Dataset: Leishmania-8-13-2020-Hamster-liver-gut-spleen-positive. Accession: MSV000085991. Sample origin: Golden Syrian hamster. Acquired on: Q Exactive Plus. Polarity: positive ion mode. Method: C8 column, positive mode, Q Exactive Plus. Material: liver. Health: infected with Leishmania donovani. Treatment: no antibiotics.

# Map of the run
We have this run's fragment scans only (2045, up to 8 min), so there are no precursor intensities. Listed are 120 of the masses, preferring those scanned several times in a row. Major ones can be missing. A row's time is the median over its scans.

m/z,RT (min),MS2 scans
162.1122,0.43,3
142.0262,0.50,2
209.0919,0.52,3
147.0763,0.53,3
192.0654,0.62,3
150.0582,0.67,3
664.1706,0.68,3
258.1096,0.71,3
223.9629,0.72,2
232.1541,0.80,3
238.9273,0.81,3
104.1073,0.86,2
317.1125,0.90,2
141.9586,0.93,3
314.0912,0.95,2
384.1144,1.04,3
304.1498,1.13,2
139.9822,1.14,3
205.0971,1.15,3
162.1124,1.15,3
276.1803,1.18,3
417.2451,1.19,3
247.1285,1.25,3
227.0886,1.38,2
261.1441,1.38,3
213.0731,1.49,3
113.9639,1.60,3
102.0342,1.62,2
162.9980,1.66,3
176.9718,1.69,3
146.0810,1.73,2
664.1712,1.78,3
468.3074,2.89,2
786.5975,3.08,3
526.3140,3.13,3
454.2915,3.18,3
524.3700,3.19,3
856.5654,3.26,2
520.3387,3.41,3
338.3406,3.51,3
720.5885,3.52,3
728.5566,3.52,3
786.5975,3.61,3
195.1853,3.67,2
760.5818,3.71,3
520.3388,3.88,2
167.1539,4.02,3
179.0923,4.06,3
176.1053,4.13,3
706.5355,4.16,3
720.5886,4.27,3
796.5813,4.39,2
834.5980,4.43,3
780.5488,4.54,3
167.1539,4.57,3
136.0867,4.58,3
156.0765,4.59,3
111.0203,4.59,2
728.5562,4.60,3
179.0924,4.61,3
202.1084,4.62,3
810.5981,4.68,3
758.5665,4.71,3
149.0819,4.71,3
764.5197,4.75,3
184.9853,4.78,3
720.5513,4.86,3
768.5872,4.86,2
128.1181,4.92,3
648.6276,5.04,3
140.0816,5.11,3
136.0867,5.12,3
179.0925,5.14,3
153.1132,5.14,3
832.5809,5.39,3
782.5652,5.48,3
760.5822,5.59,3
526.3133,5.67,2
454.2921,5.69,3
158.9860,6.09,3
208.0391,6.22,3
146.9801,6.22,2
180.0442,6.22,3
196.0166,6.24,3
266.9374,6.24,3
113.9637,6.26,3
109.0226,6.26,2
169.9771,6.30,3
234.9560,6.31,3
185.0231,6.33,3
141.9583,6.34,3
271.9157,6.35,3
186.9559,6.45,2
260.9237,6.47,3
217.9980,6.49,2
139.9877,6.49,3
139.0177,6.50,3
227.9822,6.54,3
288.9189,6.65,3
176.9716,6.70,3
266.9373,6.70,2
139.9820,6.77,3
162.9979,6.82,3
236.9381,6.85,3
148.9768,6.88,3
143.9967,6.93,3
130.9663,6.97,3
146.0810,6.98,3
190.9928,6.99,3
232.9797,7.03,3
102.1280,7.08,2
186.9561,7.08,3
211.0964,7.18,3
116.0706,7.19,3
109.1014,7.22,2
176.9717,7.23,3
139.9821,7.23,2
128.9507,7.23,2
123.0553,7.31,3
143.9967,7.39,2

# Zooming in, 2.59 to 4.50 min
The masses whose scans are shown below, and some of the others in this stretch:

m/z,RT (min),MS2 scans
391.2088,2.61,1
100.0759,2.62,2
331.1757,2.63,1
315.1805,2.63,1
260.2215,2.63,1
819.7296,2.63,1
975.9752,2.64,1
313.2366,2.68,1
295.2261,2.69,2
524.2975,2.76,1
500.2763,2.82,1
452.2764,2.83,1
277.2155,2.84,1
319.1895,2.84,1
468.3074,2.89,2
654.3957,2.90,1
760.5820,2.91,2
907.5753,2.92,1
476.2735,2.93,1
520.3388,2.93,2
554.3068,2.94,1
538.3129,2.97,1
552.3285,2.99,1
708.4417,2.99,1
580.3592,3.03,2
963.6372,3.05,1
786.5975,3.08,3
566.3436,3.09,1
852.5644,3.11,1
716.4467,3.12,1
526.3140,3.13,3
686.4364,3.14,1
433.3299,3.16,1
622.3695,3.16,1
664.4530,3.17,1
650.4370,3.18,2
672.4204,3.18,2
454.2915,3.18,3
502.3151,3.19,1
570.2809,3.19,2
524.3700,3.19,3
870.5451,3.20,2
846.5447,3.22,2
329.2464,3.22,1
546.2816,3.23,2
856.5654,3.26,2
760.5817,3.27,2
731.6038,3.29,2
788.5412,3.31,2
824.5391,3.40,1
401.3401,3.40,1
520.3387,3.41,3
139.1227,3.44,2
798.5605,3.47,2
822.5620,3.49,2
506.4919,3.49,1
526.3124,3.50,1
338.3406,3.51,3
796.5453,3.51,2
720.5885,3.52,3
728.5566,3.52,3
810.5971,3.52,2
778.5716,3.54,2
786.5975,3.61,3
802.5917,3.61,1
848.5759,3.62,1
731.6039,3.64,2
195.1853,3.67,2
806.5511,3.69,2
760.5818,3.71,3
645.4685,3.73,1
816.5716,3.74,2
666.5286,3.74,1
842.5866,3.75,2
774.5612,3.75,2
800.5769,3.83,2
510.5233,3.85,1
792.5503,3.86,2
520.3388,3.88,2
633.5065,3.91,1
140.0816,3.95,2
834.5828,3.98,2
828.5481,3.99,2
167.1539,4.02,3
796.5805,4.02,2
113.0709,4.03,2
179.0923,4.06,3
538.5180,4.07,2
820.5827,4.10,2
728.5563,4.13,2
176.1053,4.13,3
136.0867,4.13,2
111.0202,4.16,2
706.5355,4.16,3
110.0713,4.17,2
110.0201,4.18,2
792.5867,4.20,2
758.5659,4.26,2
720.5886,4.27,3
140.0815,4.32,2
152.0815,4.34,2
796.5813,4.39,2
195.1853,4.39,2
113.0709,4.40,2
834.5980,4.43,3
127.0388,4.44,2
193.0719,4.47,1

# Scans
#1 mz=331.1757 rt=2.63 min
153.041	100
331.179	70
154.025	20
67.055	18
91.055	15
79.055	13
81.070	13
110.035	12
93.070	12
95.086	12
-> Small ions: 110.035 C4H4N3O+, 95.086 C7H11+, 93.070 C7H9+, 91.055 C7H7+, 81.070 C6H9+, 79.055 C6H7+, 67.055 C5H7+. Formula candidates: C17H23N4O3+, score 0.47.

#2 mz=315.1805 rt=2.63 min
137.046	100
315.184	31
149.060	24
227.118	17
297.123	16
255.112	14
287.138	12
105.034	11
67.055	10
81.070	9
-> Small ions: 81.070 C6H9+, 67.055 C5H7+. Formula candidates: C17H23N4O2+, score 0.44.

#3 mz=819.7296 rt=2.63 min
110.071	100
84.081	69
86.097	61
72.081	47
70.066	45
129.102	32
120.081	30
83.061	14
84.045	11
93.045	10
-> Small ions: 120.081 C8H10N+, 110.071 C5H8N3+, 93.045 C5H5N2+, 86.097 C5H12N+, 84.081 C5H10N+, 84.045 C4H6NO+, 83.061 C4H7N2+, 72.081 C4H10N+, 70.066 C4H8N+.

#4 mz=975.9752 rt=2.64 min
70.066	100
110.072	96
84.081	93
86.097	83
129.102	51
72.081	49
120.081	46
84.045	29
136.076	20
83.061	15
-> Small ions: 120.081 C8H10N+, 110.072 C5H8N3+, 86.097 C5H12N+, 84.081 C5H10N+, 84.045 C4H6NO+, 83.061 C4H7N2+, 72.081 C4H10N+, 70.066 C4H8N+.

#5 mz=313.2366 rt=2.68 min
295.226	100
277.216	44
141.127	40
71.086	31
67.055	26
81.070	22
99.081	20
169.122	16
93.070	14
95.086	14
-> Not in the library, but it fragments like FA 18:2;O offset by +15.9949 = +O. 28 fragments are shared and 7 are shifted. Formula C18H32O4, [M+H]+. The scaffold is a hypothesis.
Assigned peaks:
  67.055: C5H7+
  71.086: C5H11+
  81.070: C6H9+
  93.070: C7H9+
  95.086: C7H11+
  99.081: C6H11O+
  169.122: C10H17O2+ (loss of C8H16O2)
  277.216: C18H29O2+ (loss of 2 H2O)
  295.226: C18H31O3+ (loss of H2O)

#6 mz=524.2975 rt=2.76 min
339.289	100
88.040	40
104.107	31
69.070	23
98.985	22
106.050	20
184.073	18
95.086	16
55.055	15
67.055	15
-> Lipid LPS 18:1 (C24H46NO9P, [M+H]+); chains and positions are not fixed.
Assigned peaks:
  55.055: C4H7+
  67.055: C5H7+
  69.070: C5H9+
  88.040: C3H6NO2+
  95.086: C7H11+
  98.985: H4O4P+
  104.107: C5H14NO+
  106.050: C3H8NO3+
  184.073: C5H15NO4P+
  339.289: C21H39O3+ (loss of C3H8NO6P)

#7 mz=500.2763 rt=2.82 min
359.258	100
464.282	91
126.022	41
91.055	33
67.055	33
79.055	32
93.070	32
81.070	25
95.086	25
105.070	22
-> Level 3: LPE 20:5 | C25H42NO7P | [M+H]+.
Assigned peaks:
  67.055: C5H7+
  79.055: C6H7+
  81.070: C6H9+
  91.055: C7H7+
  93.070: C7H9+
  95.086: C7H11+
  105.070: C8H9+
  359.258: C23H35O3+ (loss of C2H8NO4P)

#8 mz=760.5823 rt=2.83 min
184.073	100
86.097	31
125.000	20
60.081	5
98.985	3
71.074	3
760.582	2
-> Level 3: PC 34:1 | C42H82NO8P | [M+H]+. Only the total of carbons and double bonds is known.
Assigned peaks:
  60.081: C3H10N+
  86.097: C5H12N+
  125.000: C2H6O4P+
  184.073: C5H15NO4P+
  760.582: precursor

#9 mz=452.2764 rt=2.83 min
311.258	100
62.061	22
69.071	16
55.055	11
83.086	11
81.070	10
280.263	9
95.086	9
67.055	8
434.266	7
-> Lipid: LPE 16:1 (C21H42NO7P, [M+H]+).
Assigned peaks:
  55.055: C4H7+
  62.061: C2H8NO+
  67.055: C5H7+
  69.071: C5H9+
  81.070: C6H9+
  83.086: C6H11+
  95.086: C7H11+
  280.263: C18H34NO+ (loss of C3H9O6P)
  311.258: C19H35O3+ (loss of C2H8NO4P)
  434.266: C21H41NO6P+ (loss of H2O)

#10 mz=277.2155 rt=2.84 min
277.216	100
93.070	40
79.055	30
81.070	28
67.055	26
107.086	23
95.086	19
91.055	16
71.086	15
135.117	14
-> Ion formula C18H29O2+; adduct and structure open.
Assigned peaks:
  67.055: C5H7+
  71.086: C5H11+
  79.055: C6H7+ (loss of C12H22O2)
  81.070: C6H9+ (loss of C12H20O2)
  91.055: C7H7+ (loss of C11H22O2)
  93.070: C7H9+ (loss of C11H20O2)
  95.086: C7H11+ (loss of C11H18O2)
  107.086: C8H11+ (loss of C10H18O2)
  135.117: C10H15+ (loss of C8H14O2)
  277.216: precursor

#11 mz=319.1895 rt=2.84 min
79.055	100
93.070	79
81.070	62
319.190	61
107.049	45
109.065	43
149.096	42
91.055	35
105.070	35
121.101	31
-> Ion formula C19H27O4+; adduct and structure open.
Assigned peaks:
  79.055: C6H7+
  81.070: C6H9+
  91.055: C7H7+
  93.070: C7H9+
  105.070: C8H9+
  107.049: C7H7O+
  109.065: C7H9O+
  121.101: C9H13+ (loss of C10H14O4)
  149.096: C10H13O+ (loss of C9H14O3)
  319.190: precursor

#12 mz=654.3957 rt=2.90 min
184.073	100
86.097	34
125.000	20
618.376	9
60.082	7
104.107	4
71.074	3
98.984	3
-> Ion formula C31H61NO11P+; adduct and structure open. Another ion of the same compound would help confirm this.
Assigned peaks:
  60.082: C3H10N+
  86.097: C5H12N+
  104.107: C5H14NO+
  125.000: C2H6O4P+
  184.073: C5H15NO4P+
  618.376: C31H57NO9P+ (loss of 2 H2O)

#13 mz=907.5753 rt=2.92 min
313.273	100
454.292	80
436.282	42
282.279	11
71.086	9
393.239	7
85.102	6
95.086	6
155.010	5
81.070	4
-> Ion formula C42H89N2O14P2+; adduct and structure open.
Assigned peaks:
  71.086: C5H11+
  85.102: C6H13+
  95.086: C7H11+
  155.010: C3H8O5P+
  282.279: C18H36NO+
  313.273: C19H37O3+
  436.282: C21H43NO6P+

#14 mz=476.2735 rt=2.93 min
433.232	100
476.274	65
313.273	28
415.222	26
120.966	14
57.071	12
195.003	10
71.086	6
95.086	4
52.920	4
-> Lipid LPE 16:0 (C21H44NO7P, [M+Na]+), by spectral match.
Assigned peaks:
  57.071: C4H9+
  71.086: C5H11+
  95.086: C7H11+
  195.003: C3H9NaO6P+
  313.273: C19H37O3+ (loss of C2H7NNaO4P)
  415.222: C19H37NaO6P+ (loss of C2H7NO)
  433.232: C19H39NaO7P+ (loss of C2H5N)
  476.274: precursor

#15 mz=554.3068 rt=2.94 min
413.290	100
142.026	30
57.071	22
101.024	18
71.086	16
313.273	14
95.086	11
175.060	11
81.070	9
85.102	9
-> Likely the lipid PE 20:1;O2 (C25H48NO10P, [M+H]+).
Assigned peaks:
  57.071: C4H9+
  71.086: C5H11+
  81.070: C6H9+
  85.102: C6H13+
  95.086: C7H11+
  101.024: C4H5O3+
  142.026: C2H9NO4P+
  175.060: C7H11O5+
  313.273: C19H37O3+
  413.290: C23H41O6+ (loss of C2H8NO4P)

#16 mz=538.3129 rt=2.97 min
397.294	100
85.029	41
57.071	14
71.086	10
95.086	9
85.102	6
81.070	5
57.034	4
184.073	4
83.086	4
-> Ion formula C25H49NO9P+; adduct and structure open.
Assigned peaks:
  57.034: C3H5O+
  57.071: C4H9+
  71.086: C5H11+
  81.070: C6H9+
  83.086: C6H11+
  85.029: C4H5O2+
  85.102: C6H13+
  95.086: C7H11+
  184.073: C5H15NO4P+
  397.294: C23H41O5+ (loss of C2H8NO4P)

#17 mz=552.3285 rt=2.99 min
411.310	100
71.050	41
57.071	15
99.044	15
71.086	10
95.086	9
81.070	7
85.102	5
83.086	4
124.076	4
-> Ion formula C26H51NO9P+; adduct and structure open.
Assigned peaks:
  57.071: C4H9+
  71.050: C4H7O+
  71.086: C5H11+
  81.070: C6H9+
  83.086: C6H11+
  85.102: C6H13+
  95.086: C7H11+
  99.044: C5H7O2+
  124.076: C7H10NO+
  411.310: C24H43O5+ (loss of C2H8NO4P)

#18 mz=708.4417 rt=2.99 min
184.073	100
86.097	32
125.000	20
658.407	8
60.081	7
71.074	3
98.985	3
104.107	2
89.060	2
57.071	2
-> Best ion formula, uncertain: C35H67NO11P+.
Assigned peaks:
  60.081: C3H10N+
  86.097: C5H12N+
  125.000: C2H6O4P+
  184.073: C5H15NO4P+
  658.407: C34H61NO9P+

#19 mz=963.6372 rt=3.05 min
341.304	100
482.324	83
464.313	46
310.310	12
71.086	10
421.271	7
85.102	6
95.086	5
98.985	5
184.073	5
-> Ion formula C46H97N2O14P2+; adduct and structure open.
Assigned peaks:
  71.086: C5H11+
  85.102: C6H13+
  95.086: C7H11+
  98.985: H4O4P+
  184.073: C5H15NO4P+
  310.310: C20H40NO+
  341.304: C21H41O3+
  464.313: C23H47NO6P+

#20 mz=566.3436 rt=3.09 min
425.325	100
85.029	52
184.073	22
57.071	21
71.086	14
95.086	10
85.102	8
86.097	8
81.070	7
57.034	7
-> Ion formula C27H53NO9P+; adduct and structure open.
Assigned peaks:
  57.034: C3H5O+
  57.071: C4H9+
  71.086: C5H11+
  81.070: C6H9+
  85.029: C4H5O2+
  85.102: C6H13+
  86.097: C5H12N+
  95.086: C7H11+
  184.073: C5H15NO4P+
  425.325: C25H45O5+ (loss of C2H8NO4P)

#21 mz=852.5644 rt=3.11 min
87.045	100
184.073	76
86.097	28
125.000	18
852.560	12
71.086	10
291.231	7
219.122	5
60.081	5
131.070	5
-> Small ions: 87.045 C4H7O2+, 86.097 C5H12N+, 71.086 C5H11+, 60.081 C3H10N+.

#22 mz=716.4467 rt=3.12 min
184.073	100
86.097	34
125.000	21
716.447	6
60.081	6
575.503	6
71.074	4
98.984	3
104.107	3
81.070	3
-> Ion formula C35H68NNaO10P+; adduct and structure open. Another ion of the same compound would help confirm this.
Assigned peaks:
  60.081: C3H10N+
  86.097: C5H12N+
  716.447: precursor

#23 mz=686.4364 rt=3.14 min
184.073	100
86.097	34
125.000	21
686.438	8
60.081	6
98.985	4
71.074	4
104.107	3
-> Ion formula C34H66NNaO9P+; adduct and structure open. Another ion of the same compound would help confirm this.
Assigned peaks:
  60.081: C3H10N+
  86.097: C5H12N+
  686.438: precursor

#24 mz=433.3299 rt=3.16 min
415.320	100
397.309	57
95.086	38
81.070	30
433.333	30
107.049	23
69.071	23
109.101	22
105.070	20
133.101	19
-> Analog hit: cholestan-6-oxo-3,5-diol (LMST01010126) | CC(C)CCCC(C)C1CCC2C3CC(=O)C4(O)CC(O)CCC4(C)C3CCC12C | [M+H-H2O]+ | delta +31.9898 | +O2. 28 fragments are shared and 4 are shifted. That gives C27H45O4+. The formula is firmer than the structure.
Assigned peaks:
  69.071: C5H9+
  81.070: C6H9+
  95.086: C7H11+
  105.070: C8H9+
  109.101: C8H13+
  133.101: C10H13+
  397.309: C27H41O2+ (loss of 2 H2O)
  415.320: C27H43O3+ (loss of H2O)
  433.333: precursor

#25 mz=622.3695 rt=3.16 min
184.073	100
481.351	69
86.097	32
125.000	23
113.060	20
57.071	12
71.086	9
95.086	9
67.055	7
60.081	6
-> Ion formula C30H57NO10P+; adduct and structure open.
Assigned peaks:
  57.071: C4H9+
  60.081: C3H10N+
  67.055: C5H7+
  71.086: C5H11+
  86.097: C5H12N+
  95.086: C7H11+
  113.060: C6H9O2+
  125.000: C2H6O4P+
  184.073: C5H15NO4P+
  481.351: C28H49O6+ (loss of C2H8NO4P)

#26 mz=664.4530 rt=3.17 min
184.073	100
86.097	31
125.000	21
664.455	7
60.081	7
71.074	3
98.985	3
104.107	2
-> Likely the lipid PC 26:1;O (C34H66NO9P, [M+H]+).
Assigned peaks:
  60.081: C3H10N+
  86.097: C5H12N+
  125.000: C2H6O4P+
  184.073: C5H15NO4P+
  664.455: precursor

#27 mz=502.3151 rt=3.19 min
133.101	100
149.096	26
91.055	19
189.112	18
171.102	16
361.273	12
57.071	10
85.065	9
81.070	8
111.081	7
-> C29H40O6, [M+NH4]+: CCCc1ccc(C2OC(C(O)CO)C3OC(c4ccc(CCC)cc4)OC(CCC)C3O2)cc1 or an isomer (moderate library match).
Assigned peaks:
  85.065: C5H9O+
  91.055: C7H7+
  133.101: C10H13+
  149.096: C10H13O+
  171.102: C9H15O3+
  189.112: C9H17O4+

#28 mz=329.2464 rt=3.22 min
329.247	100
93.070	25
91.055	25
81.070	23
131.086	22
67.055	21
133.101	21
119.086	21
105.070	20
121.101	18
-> Ion formula C22H33O2+; adduct and structure open.
Assigned peaks:
  67.055: C5H7+
  81.070: C6H9+
  91.055: C7H7+
  93.070: C7H9+
  105.070: C8H9+
  119.086: C9H11+
  121.101: C9H13+
  131.086: C10H11+ (loss of C12H22O2)
  133.101: C10H13+ (loss of C12H20O2)
  329.247: precursor

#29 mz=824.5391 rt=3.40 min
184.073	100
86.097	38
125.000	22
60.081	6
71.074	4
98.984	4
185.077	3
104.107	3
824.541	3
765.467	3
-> Best ion formula, uncertain: C45H79NO10P+.
Assigned peaks:
  60.081: C3H10N+
  86.097: C5H12N+
  125.000: C2H6O4P+
  184.073: C5H15NO4P+
  824.541: precursor

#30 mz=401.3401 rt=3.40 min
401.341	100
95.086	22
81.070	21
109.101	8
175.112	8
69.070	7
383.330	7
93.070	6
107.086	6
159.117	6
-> Putatively 7-Oxocholesterol (C27H44O2, [M+H]+): CC(C)CCCC(C)C1CCC2C3C(=O)C=C4CC(O)CCC4(C)C3CCC12C.
Assigned peaks:
  69.070: C5H9+
  81.070: C6H9+
  93.070: C7H9+
  95.086: C7H11+
  107.086: C8H11+
  109.101: C8H13+
  159.117: C12H15+
  175.112: C12H15O+
  383.330: C27H43O+ (loss of H2O)
  401.341: precursor

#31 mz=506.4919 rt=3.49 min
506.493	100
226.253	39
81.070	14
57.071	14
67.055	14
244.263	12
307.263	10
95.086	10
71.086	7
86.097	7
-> Likely formula C33H63NO2 ([M+H]+, ion C33H64NO2+). Likely class: Fatty Acyls.
Assigned peaks:
  57.071: C4H9+
  67.055: C5H7+
  71.086: C5H11+
  81.070: C6H9+
  86.097: C5H12N+
  95.086: C7H11+
  226.253: C15H32N+
  244.263: C15H34NO+
  307.263: C20H35O2+ (loss of C13H29N)
  506.493: precursor

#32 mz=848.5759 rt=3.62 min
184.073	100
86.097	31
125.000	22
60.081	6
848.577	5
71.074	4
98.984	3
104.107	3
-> Likely formula C48H82NO9P ([M+H]+, ion C48H83NO9P+).
Assigned peaks:
  60.081: C3H10N+
  86.097: C5H12N+
  125.000: C2H6O4P+
  184.073: C5H15NO4P+
  848.577: precursor

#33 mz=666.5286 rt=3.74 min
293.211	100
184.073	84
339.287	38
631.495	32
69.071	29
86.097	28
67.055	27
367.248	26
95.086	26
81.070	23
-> Mass differences fit H2O + NH3 to 631.495. Small ions: 95.086 C7H11+, 86.097 C5H12N+, 81.070 C6H9+, 69.071 C5H9+, 67.055 C5H7+.

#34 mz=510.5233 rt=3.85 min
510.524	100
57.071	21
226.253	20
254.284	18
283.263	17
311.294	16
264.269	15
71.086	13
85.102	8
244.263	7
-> Best ion formula, uncertain: C33H68NO2+.
Assigned peaks:
  57.071: C4H9+
  71.086: C5H11+
  85.102: C6H13+
  226.253: C15H32N+
  254.284: C17H36N+
  264.269: C18H34N+
  283.263: C18H35O2+
  311.294: C20H39O2+ (loss of C13H29N)
  510.524: precursor

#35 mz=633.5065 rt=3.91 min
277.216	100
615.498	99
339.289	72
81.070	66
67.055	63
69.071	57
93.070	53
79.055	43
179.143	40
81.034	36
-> Best ion formula, uncertain: C39H69O6+.
Assigned peaks:
  67.055: C5H7+
  69.071: C5H9+
  79.055: C6H7+
  81.034: C5H5O+
  81.070: C6H9+
  93.070: C7H9+
  179.143: C12H19O+
  277.216: C18H29O2+
  339.289: C21H39O3+
  615.498: C39H67O5+ (loss of H2O)

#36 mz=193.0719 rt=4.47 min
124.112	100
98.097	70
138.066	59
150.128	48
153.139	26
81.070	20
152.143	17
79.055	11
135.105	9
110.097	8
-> Best ion formula, uncertain: C8H9N4O2+. This spectrum alone may not be enough to confirm it. Some main peaks are unassigned, so the spectrum may be mixed.

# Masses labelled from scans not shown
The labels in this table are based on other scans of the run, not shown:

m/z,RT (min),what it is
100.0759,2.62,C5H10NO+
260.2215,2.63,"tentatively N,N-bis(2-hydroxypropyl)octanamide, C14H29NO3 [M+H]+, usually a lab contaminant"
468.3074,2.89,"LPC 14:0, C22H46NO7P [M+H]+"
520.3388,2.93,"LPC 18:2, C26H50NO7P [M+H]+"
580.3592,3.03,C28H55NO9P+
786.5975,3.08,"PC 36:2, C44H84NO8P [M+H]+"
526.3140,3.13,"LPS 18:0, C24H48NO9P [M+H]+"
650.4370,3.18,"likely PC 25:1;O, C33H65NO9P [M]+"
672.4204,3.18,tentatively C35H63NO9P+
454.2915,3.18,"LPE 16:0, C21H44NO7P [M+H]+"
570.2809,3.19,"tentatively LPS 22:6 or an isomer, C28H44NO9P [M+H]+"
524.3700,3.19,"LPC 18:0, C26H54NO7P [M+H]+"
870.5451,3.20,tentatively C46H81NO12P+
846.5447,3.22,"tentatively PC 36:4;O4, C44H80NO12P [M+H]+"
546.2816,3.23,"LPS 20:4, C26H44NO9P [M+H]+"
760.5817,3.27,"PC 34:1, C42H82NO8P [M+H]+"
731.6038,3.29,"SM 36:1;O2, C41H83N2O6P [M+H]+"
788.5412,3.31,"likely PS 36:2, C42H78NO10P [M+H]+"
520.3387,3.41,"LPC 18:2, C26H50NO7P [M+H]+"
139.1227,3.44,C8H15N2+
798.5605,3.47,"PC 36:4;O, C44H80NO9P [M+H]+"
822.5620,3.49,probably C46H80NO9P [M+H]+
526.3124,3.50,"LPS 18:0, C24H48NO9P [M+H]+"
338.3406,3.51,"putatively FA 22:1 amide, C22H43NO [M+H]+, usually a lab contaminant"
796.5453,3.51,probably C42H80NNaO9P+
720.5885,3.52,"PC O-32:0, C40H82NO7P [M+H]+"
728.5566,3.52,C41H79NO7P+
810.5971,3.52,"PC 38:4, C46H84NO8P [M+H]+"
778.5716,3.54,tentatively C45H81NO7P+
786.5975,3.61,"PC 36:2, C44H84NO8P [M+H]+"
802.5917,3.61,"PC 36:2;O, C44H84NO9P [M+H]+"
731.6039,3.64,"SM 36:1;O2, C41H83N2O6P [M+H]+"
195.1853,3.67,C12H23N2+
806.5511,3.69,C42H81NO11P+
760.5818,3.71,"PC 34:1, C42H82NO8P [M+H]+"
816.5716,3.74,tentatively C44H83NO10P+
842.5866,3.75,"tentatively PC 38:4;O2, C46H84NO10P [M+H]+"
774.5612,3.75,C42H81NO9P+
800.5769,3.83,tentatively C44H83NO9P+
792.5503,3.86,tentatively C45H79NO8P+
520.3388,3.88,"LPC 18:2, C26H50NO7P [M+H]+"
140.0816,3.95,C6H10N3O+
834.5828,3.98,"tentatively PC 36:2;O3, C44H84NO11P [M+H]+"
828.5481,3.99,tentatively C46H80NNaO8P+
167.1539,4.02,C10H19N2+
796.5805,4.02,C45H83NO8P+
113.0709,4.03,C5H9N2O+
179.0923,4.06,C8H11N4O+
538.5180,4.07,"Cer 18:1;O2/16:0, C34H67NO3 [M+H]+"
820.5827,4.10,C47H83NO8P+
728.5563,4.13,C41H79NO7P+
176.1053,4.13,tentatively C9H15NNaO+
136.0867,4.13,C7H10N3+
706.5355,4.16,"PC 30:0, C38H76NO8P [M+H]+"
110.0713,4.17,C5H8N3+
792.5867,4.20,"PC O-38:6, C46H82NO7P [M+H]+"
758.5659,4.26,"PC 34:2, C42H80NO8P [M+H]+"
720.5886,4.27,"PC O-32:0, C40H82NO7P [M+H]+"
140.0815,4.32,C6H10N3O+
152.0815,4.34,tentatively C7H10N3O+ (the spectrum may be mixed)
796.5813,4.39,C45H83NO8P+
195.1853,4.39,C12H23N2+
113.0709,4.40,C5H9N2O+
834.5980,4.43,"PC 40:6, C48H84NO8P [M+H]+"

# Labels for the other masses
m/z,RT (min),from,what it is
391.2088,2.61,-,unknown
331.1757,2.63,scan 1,unknown
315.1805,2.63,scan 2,unknown
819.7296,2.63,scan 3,unknown
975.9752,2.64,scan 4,unknown
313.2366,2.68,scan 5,probably C18H32O4 [M+H]+
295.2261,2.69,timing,probably [M+H-H2O]+ of the molecule that gives 313.2366 (C18H32O4)
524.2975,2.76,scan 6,"LPS 18:1, C24H46NO9P [M+H]+"
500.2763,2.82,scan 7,"LPE 20:5, C25H42NO7P [M+H]+"
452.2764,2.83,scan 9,"LPE 16:1, C21H42NO7P [M+H]+"
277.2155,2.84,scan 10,C18H29O2+
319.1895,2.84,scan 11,C19H27O4+
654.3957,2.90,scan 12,probably C31H61NO11P+
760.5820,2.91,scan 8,"PC 34:1, C42H82NO8P [M+H]+"
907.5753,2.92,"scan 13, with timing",probably [2M+H]+ of the molecule that gives 476.2735 (putatively LPE 16:0)
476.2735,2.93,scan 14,"putatively LPE 16:0, C21H44NO7P [M+Na]+"
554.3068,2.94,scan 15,"likely PE 20:1;O2, C25H48NO10P [M+H]+"
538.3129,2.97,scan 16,C25H49NO9P+
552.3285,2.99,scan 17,C26H51NO9P+
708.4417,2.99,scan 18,tentatively C35H67NO11P+
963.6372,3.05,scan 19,C46H97N2O14P2+
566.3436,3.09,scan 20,C27H53NO9P+
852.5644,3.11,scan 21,unknown
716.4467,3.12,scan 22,probably C35H68NNaO10P+
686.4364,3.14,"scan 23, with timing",probably [M+Na]+ of the molecule that gives 664.4530 (likely PC 26:1;O)
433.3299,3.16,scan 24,C27H45O4+
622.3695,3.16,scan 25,C30H57NO10P+
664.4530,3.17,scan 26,"likely PC 26:1;O, C34H66NO9P [M+H]+"
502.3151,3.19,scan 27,"tentatively CCCc1ccc(C2OC(C(O)CO)C3OC(c4ccc(CCC)cc4)OC(CCC)C3O2)cc1 or an isomer, C29H40O6 [M+NH4]+"
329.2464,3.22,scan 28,C22H33O2+
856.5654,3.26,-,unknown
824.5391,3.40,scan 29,tentatively C45H79NO10P+
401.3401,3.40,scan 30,"putatively 7-Oxocholesterol, C27H44O2 [M+H]+"
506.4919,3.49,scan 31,probably C33H63NO2 [M+H]+
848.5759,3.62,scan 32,probably C48H82NO9P [M+H]+
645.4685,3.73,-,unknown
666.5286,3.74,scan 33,unknown
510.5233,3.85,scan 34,tentatively C33H68NO2+
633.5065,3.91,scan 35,tentatively C39H69O6+
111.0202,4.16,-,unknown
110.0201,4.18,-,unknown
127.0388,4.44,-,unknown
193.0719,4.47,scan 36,tentatively C8H9N4O2+ (the spectrum may be mixed)

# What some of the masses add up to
- At 2.68 min, 2 masses probably come from one molecule, C18H32O4: 313.2366 [M+H]+ and 295.2261 [M+H-H2O]+.
- At 2.93 min, 2 masses probably come from one molecule, putatively LPE 16:0 (C21H44NO7P): 476.2735 [M+Na]+ and 907.5753 [2M+H]+.
- At 3.17 min, 2 masses probably come from one molecule, likely PC 26:1;O (C34H66NO9P): 664.4530 [M+H]+ and 686.4364 [M+Na]+.